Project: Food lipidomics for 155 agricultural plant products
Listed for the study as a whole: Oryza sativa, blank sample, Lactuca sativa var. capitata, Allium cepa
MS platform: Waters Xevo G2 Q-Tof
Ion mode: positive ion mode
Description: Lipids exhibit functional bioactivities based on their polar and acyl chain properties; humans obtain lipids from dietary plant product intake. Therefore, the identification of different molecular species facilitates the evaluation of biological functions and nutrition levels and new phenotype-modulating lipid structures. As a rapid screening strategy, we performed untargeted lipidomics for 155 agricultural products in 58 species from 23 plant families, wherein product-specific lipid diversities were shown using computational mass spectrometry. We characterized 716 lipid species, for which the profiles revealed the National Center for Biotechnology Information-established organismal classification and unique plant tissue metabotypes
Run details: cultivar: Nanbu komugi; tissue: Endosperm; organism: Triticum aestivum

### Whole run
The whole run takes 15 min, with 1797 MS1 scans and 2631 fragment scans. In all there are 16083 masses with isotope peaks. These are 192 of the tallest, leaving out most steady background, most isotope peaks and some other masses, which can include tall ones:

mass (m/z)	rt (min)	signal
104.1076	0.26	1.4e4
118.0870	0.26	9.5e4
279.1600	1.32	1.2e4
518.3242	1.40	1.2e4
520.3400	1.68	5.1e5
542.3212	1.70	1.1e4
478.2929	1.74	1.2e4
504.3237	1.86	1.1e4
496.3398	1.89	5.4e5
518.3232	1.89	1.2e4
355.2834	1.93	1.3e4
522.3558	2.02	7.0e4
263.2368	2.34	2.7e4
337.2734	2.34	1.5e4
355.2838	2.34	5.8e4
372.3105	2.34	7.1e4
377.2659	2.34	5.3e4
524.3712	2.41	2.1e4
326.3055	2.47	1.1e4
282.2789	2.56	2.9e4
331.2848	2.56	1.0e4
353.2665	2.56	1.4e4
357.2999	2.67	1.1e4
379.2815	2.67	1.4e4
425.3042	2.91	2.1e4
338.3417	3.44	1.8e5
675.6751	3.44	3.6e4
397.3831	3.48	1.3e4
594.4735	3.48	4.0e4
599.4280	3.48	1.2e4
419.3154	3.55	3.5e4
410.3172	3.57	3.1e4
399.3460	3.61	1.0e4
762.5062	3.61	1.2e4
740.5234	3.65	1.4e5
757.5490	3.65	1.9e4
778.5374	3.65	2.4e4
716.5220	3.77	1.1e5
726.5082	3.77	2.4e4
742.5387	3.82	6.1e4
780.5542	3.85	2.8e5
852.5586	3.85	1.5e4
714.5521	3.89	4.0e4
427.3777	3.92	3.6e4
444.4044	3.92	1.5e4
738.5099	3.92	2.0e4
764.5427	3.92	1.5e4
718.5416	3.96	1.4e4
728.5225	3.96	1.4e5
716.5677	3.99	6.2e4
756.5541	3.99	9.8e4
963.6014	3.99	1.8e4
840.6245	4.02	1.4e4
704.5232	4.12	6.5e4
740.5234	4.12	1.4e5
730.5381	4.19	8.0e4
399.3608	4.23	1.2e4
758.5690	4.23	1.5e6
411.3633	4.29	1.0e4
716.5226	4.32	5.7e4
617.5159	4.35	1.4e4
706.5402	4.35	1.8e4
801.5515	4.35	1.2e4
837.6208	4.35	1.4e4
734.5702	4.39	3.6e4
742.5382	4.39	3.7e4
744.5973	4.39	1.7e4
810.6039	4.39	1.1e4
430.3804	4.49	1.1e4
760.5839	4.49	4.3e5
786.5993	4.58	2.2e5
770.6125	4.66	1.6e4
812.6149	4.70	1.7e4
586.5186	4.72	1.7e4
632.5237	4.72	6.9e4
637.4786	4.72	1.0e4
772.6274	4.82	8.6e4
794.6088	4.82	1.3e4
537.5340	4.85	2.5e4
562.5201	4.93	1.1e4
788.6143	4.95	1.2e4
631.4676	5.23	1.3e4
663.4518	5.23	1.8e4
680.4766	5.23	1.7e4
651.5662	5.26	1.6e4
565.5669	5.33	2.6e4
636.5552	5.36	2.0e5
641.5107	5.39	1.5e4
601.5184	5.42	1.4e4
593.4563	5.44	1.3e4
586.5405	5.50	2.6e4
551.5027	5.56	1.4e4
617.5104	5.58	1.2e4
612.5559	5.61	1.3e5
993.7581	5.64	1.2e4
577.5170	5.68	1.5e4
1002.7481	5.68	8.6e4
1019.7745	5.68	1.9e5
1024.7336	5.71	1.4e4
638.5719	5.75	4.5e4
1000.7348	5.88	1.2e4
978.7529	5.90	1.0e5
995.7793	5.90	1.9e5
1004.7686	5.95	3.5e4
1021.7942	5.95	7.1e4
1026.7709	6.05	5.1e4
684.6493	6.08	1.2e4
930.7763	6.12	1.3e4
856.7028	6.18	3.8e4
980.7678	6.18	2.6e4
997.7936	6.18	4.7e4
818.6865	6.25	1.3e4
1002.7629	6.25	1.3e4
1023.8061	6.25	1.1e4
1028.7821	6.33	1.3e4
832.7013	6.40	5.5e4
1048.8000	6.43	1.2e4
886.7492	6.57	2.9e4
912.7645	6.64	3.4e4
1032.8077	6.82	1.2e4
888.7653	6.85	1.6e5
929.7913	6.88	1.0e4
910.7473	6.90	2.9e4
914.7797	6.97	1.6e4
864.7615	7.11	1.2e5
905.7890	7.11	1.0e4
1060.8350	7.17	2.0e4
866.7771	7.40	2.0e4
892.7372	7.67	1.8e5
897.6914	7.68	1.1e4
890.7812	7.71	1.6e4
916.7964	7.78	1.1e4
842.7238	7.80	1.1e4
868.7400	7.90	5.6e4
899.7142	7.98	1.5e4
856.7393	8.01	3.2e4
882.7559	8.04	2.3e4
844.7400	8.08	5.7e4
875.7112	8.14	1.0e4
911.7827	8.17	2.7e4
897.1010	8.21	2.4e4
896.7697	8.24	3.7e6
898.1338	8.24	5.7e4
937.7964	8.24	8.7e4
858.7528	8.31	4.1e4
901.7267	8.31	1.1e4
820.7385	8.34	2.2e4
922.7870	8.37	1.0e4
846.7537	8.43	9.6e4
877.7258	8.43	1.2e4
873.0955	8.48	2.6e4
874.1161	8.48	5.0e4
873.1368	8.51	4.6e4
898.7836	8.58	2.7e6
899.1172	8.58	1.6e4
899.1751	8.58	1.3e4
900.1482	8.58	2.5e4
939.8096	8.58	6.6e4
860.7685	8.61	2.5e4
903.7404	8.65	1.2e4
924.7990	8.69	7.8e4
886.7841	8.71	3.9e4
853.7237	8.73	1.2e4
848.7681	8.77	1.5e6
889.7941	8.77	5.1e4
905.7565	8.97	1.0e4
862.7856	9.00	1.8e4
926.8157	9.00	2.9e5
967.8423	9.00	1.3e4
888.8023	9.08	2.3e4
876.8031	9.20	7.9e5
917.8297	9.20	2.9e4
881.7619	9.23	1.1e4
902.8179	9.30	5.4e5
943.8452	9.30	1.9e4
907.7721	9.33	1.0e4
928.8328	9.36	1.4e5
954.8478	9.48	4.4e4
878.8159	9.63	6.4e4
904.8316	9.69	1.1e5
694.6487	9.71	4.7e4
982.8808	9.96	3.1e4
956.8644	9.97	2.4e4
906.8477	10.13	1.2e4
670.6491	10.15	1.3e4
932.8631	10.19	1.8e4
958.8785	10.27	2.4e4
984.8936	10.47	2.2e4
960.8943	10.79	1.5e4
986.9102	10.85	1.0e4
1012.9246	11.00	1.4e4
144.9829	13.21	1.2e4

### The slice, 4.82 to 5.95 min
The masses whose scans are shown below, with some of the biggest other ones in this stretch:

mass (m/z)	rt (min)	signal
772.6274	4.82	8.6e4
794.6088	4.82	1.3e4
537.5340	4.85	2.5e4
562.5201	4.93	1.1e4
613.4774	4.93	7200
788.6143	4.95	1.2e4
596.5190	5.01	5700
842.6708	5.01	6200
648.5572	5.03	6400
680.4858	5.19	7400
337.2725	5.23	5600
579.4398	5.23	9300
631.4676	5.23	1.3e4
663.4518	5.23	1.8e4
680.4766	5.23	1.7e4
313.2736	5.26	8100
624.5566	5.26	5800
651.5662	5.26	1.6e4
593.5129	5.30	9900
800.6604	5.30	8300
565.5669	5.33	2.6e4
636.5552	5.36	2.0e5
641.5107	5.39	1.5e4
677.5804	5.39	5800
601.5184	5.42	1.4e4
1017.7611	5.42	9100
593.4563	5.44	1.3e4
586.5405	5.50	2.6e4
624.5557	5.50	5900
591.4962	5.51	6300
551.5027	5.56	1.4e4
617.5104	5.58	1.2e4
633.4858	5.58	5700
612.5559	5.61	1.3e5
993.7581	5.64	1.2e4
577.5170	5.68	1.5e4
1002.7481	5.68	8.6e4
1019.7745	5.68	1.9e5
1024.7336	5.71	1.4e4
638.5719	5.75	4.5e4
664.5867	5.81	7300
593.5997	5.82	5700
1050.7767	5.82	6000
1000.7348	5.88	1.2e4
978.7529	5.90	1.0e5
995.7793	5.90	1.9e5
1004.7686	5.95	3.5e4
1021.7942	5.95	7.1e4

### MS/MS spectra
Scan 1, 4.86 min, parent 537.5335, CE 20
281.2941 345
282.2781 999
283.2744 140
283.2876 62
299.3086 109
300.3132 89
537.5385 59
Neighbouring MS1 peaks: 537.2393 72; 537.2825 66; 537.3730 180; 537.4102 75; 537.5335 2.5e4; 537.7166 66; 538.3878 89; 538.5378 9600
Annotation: [M+H]+ of C34H68N2O2; a weak lead is N-[2-(hexadecanoylamino)ethyl]hexadecanamide, CCCCCCCCCCCCCCCC(=O)NCCNC(=O)CCCCCCCCCCCCCCC or something close to it. Confidence 0.67. Class: Fatty Acyls.
Peak formulas, by exact mass:
  537.5385: C34H69N2O2+ precursor
  283.2744: C17H35N2O+
  282.2781: C18H36NO+
  281.2941: C18H37N2+

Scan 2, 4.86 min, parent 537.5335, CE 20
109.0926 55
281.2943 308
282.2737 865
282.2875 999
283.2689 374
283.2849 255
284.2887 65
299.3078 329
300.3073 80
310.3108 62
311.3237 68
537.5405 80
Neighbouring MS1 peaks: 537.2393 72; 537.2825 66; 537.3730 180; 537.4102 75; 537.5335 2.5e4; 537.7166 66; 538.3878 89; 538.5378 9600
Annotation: Likely formula C34H68N2O2 ([M+H]+, ion C34H69N2O2+). Some main peaks are unassigned, so the spectrum may be mixed.

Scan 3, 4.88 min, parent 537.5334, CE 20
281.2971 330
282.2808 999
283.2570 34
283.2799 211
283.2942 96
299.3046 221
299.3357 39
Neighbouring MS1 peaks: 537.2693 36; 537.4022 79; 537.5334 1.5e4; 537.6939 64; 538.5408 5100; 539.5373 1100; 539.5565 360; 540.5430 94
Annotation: [M+H]+ of C34H68N2O2; a weak lead is N-[2-(hexadecanoylamino)ethyl]hexadecanamide, CCCCCCCCCCCCCCCC(=O)NCCNC(=O)CCCCCCCCCCCCCCC or something close to it. Confidence 0.67. Class: Fatty Acyls.
Peak formulas, by exact mass:
  299.3046: C18H39N2O+
  282.2808: C18H36NO+
  281.2971: C18H37N2+

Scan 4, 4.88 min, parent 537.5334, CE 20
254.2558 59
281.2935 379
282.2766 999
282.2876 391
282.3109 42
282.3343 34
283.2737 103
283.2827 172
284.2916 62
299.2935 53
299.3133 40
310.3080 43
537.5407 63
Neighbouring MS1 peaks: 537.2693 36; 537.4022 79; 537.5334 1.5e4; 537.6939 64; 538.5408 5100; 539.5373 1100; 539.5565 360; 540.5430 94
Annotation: Likely formula C34H68N2O2 ([M+H]+, ion C34H69N2O2+).

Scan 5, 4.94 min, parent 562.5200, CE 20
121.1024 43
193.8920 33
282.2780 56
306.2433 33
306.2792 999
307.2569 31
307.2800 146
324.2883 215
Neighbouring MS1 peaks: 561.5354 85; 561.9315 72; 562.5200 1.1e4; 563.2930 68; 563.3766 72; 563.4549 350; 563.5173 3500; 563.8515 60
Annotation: Likely formula C36H67NO3 ([M+H]+, ion C36H68NO3+). Confidence 0.70.
Chance of each structure for C36H67NO3 [M+H]+:
  0.09 CCCCCC=CCC=CCCCCCCCC(=O)NCCOC(=O)CCCCCCCCCCCCCCC (in silico)
  0.08 2-(hexadecanoylamino)ethyl (9Z,12Z)-octadeca-9,12-dienoate, CCCCCC=CCC=CCCCCCCCC(=O)OCCNC(=O)CCCCCCCCCCCCCCC
  0.04 N-hexadecanoyl-N-(2-hydroxyethyl)octadeca-9,12-dienamide, CCCCCC=CCC=CCCCCCCCC(=O)N(CCO)C(=O)CCCCCCCCCCCCCCC
  0.79 none of these
Peak formulas, by exact mass:
  324.2883: C20H38NO2+
  306.2792: C20H36NO+
  282.2780: C18H36NO+
  121.1024: C9H13+

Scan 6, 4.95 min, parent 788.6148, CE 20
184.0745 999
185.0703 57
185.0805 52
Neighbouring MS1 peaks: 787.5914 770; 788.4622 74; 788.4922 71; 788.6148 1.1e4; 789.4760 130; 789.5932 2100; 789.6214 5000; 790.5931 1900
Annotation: Likely formula C44H86NO8P ([M+H]+, ion C44H87NO8P+). Confidence 0.87. Class: Glycerophospholipids.

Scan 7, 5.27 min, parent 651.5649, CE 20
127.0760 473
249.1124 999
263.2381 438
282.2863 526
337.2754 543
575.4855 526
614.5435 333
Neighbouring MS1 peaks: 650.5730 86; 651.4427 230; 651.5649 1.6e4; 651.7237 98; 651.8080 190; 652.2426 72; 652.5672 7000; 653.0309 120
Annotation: The ion is C39H75N2O5+. This ion alone may not settle the call. Confidence 0.93.
Peak formulas, by exact mass:
  337.2754: C21H37O3+
  263.2381: C18H31O+
  249.1124: C14H17O4+
  127.0760: C7H11O2+

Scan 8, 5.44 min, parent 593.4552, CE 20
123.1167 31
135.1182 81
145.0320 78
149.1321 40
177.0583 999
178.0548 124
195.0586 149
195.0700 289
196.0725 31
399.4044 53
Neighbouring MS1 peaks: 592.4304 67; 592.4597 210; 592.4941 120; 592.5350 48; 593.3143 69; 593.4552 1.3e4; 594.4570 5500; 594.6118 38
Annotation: Best ion formula, uncertain: C39H61O4+. A better scan would help confirm this. Some main peaks are unassigned, so the spectrum may be mixed.

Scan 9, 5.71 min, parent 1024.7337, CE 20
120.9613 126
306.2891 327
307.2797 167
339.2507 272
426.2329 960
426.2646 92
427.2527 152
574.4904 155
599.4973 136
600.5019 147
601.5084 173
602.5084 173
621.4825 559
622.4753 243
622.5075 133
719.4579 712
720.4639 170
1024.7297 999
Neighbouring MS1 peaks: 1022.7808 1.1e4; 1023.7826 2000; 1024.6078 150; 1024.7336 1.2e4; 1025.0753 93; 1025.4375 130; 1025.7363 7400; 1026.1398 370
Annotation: [M+Na]+ of C59H104NO9P; a weak lead is CCCCC=CCCCCCCCC(=O)OC(COC(=O)CCCCCCCCC=CCC=CCC=CCCCCC)COP(=O)(O)OCCNC(=O)CCCCCCCC=CCC=CCCCCC or something close to it. Confidence 0.52. Class: Glycerophospholipids. This ion alone may not settle the call.
Peak formulas, by exact mass:
  1024.7297: C59H104NNaO9P+ precursor
  719.4579: C39H69NaO8P+
  600.5019: C38H66NO4+

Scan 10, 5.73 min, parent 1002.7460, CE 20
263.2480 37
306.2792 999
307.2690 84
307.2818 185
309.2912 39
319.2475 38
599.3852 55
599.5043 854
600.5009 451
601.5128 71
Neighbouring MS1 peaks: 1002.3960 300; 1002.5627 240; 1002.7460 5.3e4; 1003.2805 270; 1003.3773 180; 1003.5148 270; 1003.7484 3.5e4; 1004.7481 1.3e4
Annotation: Elutes with scan 9, and together they fit one molecule, C59H104NO9P, as [M+Na]+ there and [M+H]+ here. So this ion is probably C59H105NO9P+.
Peak formulas, by exact mass:
  600.5009: C38H66NO4+
  599.5043: C39H67O4+
  599.3852: C36H56O5P+
  306.2792: C20H36NO+

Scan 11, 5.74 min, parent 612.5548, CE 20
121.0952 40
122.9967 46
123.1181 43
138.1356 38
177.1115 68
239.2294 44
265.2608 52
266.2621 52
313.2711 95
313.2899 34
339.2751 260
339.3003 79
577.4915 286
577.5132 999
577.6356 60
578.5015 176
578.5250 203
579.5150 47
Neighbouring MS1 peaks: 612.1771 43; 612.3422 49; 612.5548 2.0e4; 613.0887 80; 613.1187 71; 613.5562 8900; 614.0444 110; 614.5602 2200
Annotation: The ion is C37H74NO5+. A better scan would help confirm this.

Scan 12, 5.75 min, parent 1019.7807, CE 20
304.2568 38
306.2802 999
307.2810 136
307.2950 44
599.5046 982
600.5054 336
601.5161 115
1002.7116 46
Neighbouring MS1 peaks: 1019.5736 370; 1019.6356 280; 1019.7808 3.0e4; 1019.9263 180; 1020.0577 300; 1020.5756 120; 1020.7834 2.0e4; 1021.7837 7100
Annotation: Comes out with scan 9, and the two masses fit one molecule, C59H104NO9P, as [M+Na]+ there and [M+NH4]+ here. The ion is then C59H108N2O9P+.
Peak formulas, by exact mass:
  306.2802: C20H36NO+

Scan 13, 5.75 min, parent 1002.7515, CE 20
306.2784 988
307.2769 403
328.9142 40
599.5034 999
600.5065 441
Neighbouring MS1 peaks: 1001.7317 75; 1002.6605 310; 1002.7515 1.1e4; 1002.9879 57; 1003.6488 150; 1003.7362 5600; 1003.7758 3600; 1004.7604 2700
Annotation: Elutes with scan 9, and together they fit one molecule, C59H104NO9P, as [M+Na]+ there and [M+H]+ here. That would make the ion C59H105NO9P+.
Peak formulas, by exact mass:
  599.5034: C39H67O4+
  306.2784: C20H36NO+

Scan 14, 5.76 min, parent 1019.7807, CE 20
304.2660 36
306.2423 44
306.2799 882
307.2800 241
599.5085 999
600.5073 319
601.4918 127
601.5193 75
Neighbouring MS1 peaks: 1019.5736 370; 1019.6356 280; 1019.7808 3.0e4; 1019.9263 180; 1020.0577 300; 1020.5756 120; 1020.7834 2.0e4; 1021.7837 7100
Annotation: Elutes with scan 9, and together they fit one molecule, C59H104NO9P, as [M+Na]+ there and [M+NH4]+ here. So this ion is probably C59H108N2O9P+.
Peak formulas, by exact mass:
  306.2799: C20H36NO+
  306.2423: C19H32NO2+

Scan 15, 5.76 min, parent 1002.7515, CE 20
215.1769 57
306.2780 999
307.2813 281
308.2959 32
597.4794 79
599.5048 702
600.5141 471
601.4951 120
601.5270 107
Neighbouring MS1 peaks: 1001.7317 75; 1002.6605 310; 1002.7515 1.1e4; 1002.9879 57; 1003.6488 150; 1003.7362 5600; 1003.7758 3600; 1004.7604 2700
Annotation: Appears at about the same time as scan 9, and the two masses fit one molecule, C59H104NO9P, as [M+Na]+ there and [M+H]+ here. So this ion is probably C59H105NO9P+.
Peak formulas, by exact mass:
  599.5048: C39H67O4+
  306.2780: C20H36NO+

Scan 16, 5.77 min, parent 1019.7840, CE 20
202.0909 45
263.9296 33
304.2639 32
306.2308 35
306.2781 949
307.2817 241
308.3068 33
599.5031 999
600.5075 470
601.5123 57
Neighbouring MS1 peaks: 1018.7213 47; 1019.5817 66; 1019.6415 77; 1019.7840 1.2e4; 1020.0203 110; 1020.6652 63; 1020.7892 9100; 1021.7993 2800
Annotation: Comes out with scan 9, and together they fit one molecule, C59H104NO9P, as [M+Na]+ there and [M+NH4]+ here. That would make the ion C59H108N2O9P+.
Peak formulas, by exact mass:
  306.2781: C20H36NO+

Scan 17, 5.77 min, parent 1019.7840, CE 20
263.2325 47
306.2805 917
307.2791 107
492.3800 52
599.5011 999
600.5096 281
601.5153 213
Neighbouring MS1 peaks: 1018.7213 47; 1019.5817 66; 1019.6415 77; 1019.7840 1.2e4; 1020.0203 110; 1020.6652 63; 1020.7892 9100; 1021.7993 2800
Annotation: Elutes with scan 9, and together they fit one molecule, C59H104NO9P, as [M+Na]+ there and [M+NH4]+ here. The ion is then C59H108N2O9P+.
Peak formulas, by exact mass:
  600.5096: C35H71NO4P+
  306.2805: C20H36NO+
  263.2325: C13H31N2O3+

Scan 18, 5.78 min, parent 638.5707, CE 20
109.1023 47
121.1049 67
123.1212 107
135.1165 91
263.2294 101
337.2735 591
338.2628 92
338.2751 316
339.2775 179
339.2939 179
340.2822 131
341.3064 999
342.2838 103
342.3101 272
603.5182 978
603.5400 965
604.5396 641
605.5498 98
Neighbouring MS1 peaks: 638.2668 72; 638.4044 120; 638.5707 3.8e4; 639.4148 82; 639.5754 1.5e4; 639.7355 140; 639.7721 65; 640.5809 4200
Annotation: The ion is C39H76NO5+.

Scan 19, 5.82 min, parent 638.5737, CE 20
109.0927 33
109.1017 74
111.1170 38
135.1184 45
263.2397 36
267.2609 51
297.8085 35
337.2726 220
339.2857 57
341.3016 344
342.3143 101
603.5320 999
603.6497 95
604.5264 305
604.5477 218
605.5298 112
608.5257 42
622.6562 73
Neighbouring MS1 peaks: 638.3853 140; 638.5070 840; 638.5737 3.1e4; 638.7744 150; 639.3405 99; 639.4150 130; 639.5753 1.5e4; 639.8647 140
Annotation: The ion is C39H76NO5+. Confidence 0.98. Class: Glycerolipids. A better scan would help confirm this.
Peak formulas, by exact mass:
  608.5257: C37H70NO5+ (loss of C2H6)
  604.5264: C38H70NO4+
  603.5320: C39H71O4+ (loss of H2O + NH3)
  342.3143: C24H40N+
  337.2726: C21H37O3+
  109.1017: C8H13+

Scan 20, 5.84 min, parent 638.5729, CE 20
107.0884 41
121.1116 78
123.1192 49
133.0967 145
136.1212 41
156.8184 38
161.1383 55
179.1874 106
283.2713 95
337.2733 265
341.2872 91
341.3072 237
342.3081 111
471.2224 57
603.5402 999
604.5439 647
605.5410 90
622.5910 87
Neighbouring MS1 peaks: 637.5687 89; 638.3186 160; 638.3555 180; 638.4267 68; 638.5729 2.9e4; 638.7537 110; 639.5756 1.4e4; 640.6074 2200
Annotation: The ion is C39H76NO5+. A better scan would help confirm this.

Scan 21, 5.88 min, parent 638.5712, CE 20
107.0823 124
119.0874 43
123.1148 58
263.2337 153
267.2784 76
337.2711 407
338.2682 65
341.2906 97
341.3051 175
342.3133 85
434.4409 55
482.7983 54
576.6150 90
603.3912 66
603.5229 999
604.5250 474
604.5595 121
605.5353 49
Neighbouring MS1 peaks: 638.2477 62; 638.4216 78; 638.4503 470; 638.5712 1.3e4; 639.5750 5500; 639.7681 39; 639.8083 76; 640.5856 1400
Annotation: The ion is C39H76NO5+.

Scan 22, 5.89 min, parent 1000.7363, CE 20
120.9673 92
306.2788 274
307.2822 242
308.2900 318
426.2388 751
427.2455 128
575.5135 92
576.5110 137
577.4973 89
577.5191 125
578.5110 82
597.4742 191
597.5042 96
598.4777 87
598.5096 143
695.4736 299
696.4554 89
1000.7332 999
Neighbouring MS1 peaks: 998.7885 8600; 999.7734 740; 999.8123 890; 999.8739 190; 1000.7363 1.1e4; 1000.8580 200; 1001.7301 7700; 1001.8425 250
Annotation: [M+Na]+ of C57H104NO9P; a weak lead is CCCCCC=CCC=CCCCCCCCCCC(=O)OCC(COP(=O)(O)OCCNC(=O)CCCCCCCC=CCC=CCCCCC)OC(=O)CCCCCCCCCCCCC or something close to it. Confidence 0.52. Class: Glycerophospholipids. This ion alone may not settle the call.
Peak formulas, by exact mass:
  1000.7332: C57H104NNaO9P+ precursor
  308.2900: C18H39NNaO+
  120.9673: C2H2O4P+

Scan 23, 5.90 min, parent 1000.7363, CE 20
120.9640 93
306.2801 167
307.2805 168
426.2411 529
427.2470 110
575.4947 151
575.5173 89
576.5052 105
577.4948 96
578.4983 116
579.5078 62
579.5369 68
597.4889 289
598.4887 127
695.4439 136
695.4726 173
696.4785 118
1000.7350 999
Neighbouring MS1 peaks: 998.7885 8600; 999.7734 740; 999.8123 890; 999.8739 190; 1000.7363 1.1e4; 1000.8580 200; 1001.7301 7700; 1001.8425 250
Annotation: [M+Na]+ of C57H104NO9P; a weak lead is CCCCCC=CCC=CCCCCCCCCCC(=O)OCC(COP(=O)(O)OCCNC(=O)CCCCCCCC=CCC=CCCCCC)OC(=O)CCCCCCCCCCCCC or something close to it. Confidence 0.52. Class: Glycerophospholipids. This ion alone may not settle the call.
Peak formulas, by exact mass:
  1000.7350: C57H104NNaO9P+ precursor
  306.2801: C20H36NO+

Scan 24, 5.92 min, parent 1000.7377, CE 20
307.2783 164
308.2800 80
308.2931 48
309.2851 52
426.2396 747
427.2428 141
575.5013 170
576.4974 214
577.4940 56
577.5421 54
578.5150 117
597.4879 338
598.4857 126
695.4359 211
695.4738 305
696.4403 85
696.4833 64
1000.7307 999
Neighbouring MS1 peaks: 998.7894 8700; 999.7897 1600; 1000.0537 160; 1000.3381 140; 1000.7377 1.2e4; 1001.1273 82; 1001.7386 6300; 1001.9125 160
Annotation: [M+Na]+ of C57H104NO9P; a weak lead is CCCCCC=CCC=CCCCCCCCCCC(=O)OCC(COP(=O)(O)OCCNC(=O)CCCCCCCC=CCC=CCCCCC)OC(=O)CCCCCCCCCCCCC or something close to it. Confidence 0.52. Class: Glycerophospholipids. This ion alone may not settle the call.

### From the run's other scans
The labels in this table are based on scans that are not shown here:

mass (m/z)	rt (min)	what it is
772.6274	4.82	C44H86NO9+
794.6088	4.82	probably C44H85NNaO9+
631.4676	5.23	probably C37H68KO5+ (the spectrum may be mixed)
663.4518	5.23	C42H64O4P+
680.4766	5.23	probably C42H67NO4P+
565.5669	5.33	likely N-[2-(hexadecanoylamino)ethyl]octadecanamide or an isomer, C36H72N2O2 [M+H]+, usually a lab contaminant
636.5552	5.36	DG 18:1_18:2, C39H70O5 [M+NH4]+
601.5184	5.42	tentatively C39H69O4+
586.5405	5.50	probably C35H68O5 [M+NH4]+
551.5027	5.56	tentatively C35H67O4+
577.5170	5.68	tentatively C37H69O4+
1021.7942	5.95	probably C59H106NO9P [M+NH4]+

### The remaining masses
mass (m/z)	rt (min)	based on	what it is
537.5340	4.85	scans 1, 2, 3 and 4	tentatively N-[2-(hexadecanoylamino)ethyl]hexadecanamide or an isomer, C34H68N2O2 [M+H]+, usually a lab contaminant
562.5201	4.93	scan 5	probably C36H67NO3 [M+H]+
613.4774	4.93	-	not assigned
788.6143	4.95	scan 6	probably C44H86NO8P [M+H]+
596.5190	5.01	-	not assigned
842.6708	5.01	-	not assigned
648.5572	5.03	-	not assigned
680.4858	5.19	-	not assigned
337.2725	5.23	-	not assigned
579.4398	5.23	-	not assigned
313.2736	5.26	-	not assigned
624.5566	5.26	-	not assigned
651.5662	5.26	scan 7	probably C39H75N2O5+
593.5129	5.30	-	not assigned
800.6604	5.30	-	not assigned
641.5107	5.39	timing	probably [M+Na]+ of the molecule that gives 636.5552 (DG 18:1_18:2)
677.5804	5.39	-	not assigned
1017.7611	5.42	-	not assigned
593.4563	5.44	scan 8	tentatively C39H61O4+ (the spectrum may be mixed)
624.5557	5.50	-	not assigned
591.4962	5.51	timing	probably [M+Na]+ of the molecule that gives 586.5405 (C35H68O5)
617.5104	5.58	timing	probably [M+Na]+ of the molecule that gives 612.5559 (C37H70O5)
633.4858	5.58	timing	probably [M+K]+ of the molecule that gives 612.5559 (C37H70O5)
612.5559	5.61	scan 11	probably C37H74NO5+, which with 617.5104 and 633.4858 fits [M+NH4]+ of C37H70O5
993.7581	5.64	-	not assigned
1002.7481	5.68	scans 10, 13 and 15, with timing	probably [M+H]+ of the molecule that gives 1024.7336 (C59H104NO9P)
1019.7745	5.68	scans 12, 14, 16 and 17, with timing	probably [M+NH4]+ of the molecule that gives 1024.7336 (C59H104NO9P)
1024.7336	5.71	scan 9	tentatively CCCCC=CCCCCCCCC(=O)OC(COC(=O)CCCCCCCCC=CCC=CCC=CCCCCC)COP(=O)(O)OCCNC(=O)CCCCCCCC=CCC=CCCCCC or an isomer, C59H104NO9P [M+Na]+
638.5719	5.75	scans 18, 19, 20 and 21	probably C39H76NO5+
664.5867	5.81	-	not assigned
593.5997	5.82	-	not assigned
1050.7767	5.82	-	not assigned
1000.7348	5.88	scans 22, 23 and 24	tentatively CCCCCC=CCC=CCCCCCCCCCC(=O)OCC(COP(=O)(O)OCCNC(=O)CCCCCCCC=CCC=CCCCCC)OC(=O)CCCCCCCCCCCCC or an isomer, C57H104NO9P [M+Na]+
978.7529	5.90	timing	probably [M+H]+ of the molecule that gives 1000.7348 (C57H104NO9P)
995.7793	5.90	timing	probably [M+NH4]+ of the molecule that gives 1000.7348 (C57H104NO9P)
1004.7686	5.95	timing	probably [M+H]+ of the molecule that gives 1021.7942 (C59H106NO9P)

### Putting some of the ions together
- At 5.36 min, 2 masses probably come from one molecule, DG 18:1_18:2 (C39H70O5): 636.5552 [M+NH4]+ and 641.5107 [M+Na]+.
- At 5.50 min, 2 masses probably come from one molecule, C35H68O5: 586.5405 [M+NH4]+ and 591.4962 [M+Na]+.
- At 5.61 min, 3 masses probably come from one molecule, C37H70O5: 612.5559 [M+NH4]+, 617.5104 [M+Na]+ and 633.4858 [M+K]+.
- At 5.71 min, 3 masses probably come from one molecule, tentatively CCCCC=CCCCCCCCC(=O)OC(COC(=O)CCCCCCCCC=CCC=CCC=CCCCCC)COP(=O)(O)OCCNC(=O)CCCCCCCC=CCC=CCCCCC or an isomer (C59H104NO9P): 1024.7336 [M+Na]+, 1002.7481 [M+H]+ and 1019.7745 [M+NH4]+.
- At 5.88 min, 3 masses probably come from one molecule, tentatively CCCCCC=CCC=CCCCCCCCCCC(=O)OCC(COP(=O)(O)OCCNC(=O)CCCCCCCC=CCC=CCCCCC)OC(=O)CCCCCCCCCCCCC or an isomer (C57H104NO9P): 1000.7348 [M+Na]+, 978.7529 [M+H]+ and 995.7793 [M+NH4]+.
- At 5.95 min, 2 masses probably come from one molecule, C59H106NO9P: 1021.7942 [M+NH4]+ and 1004.7686 [M+H]+.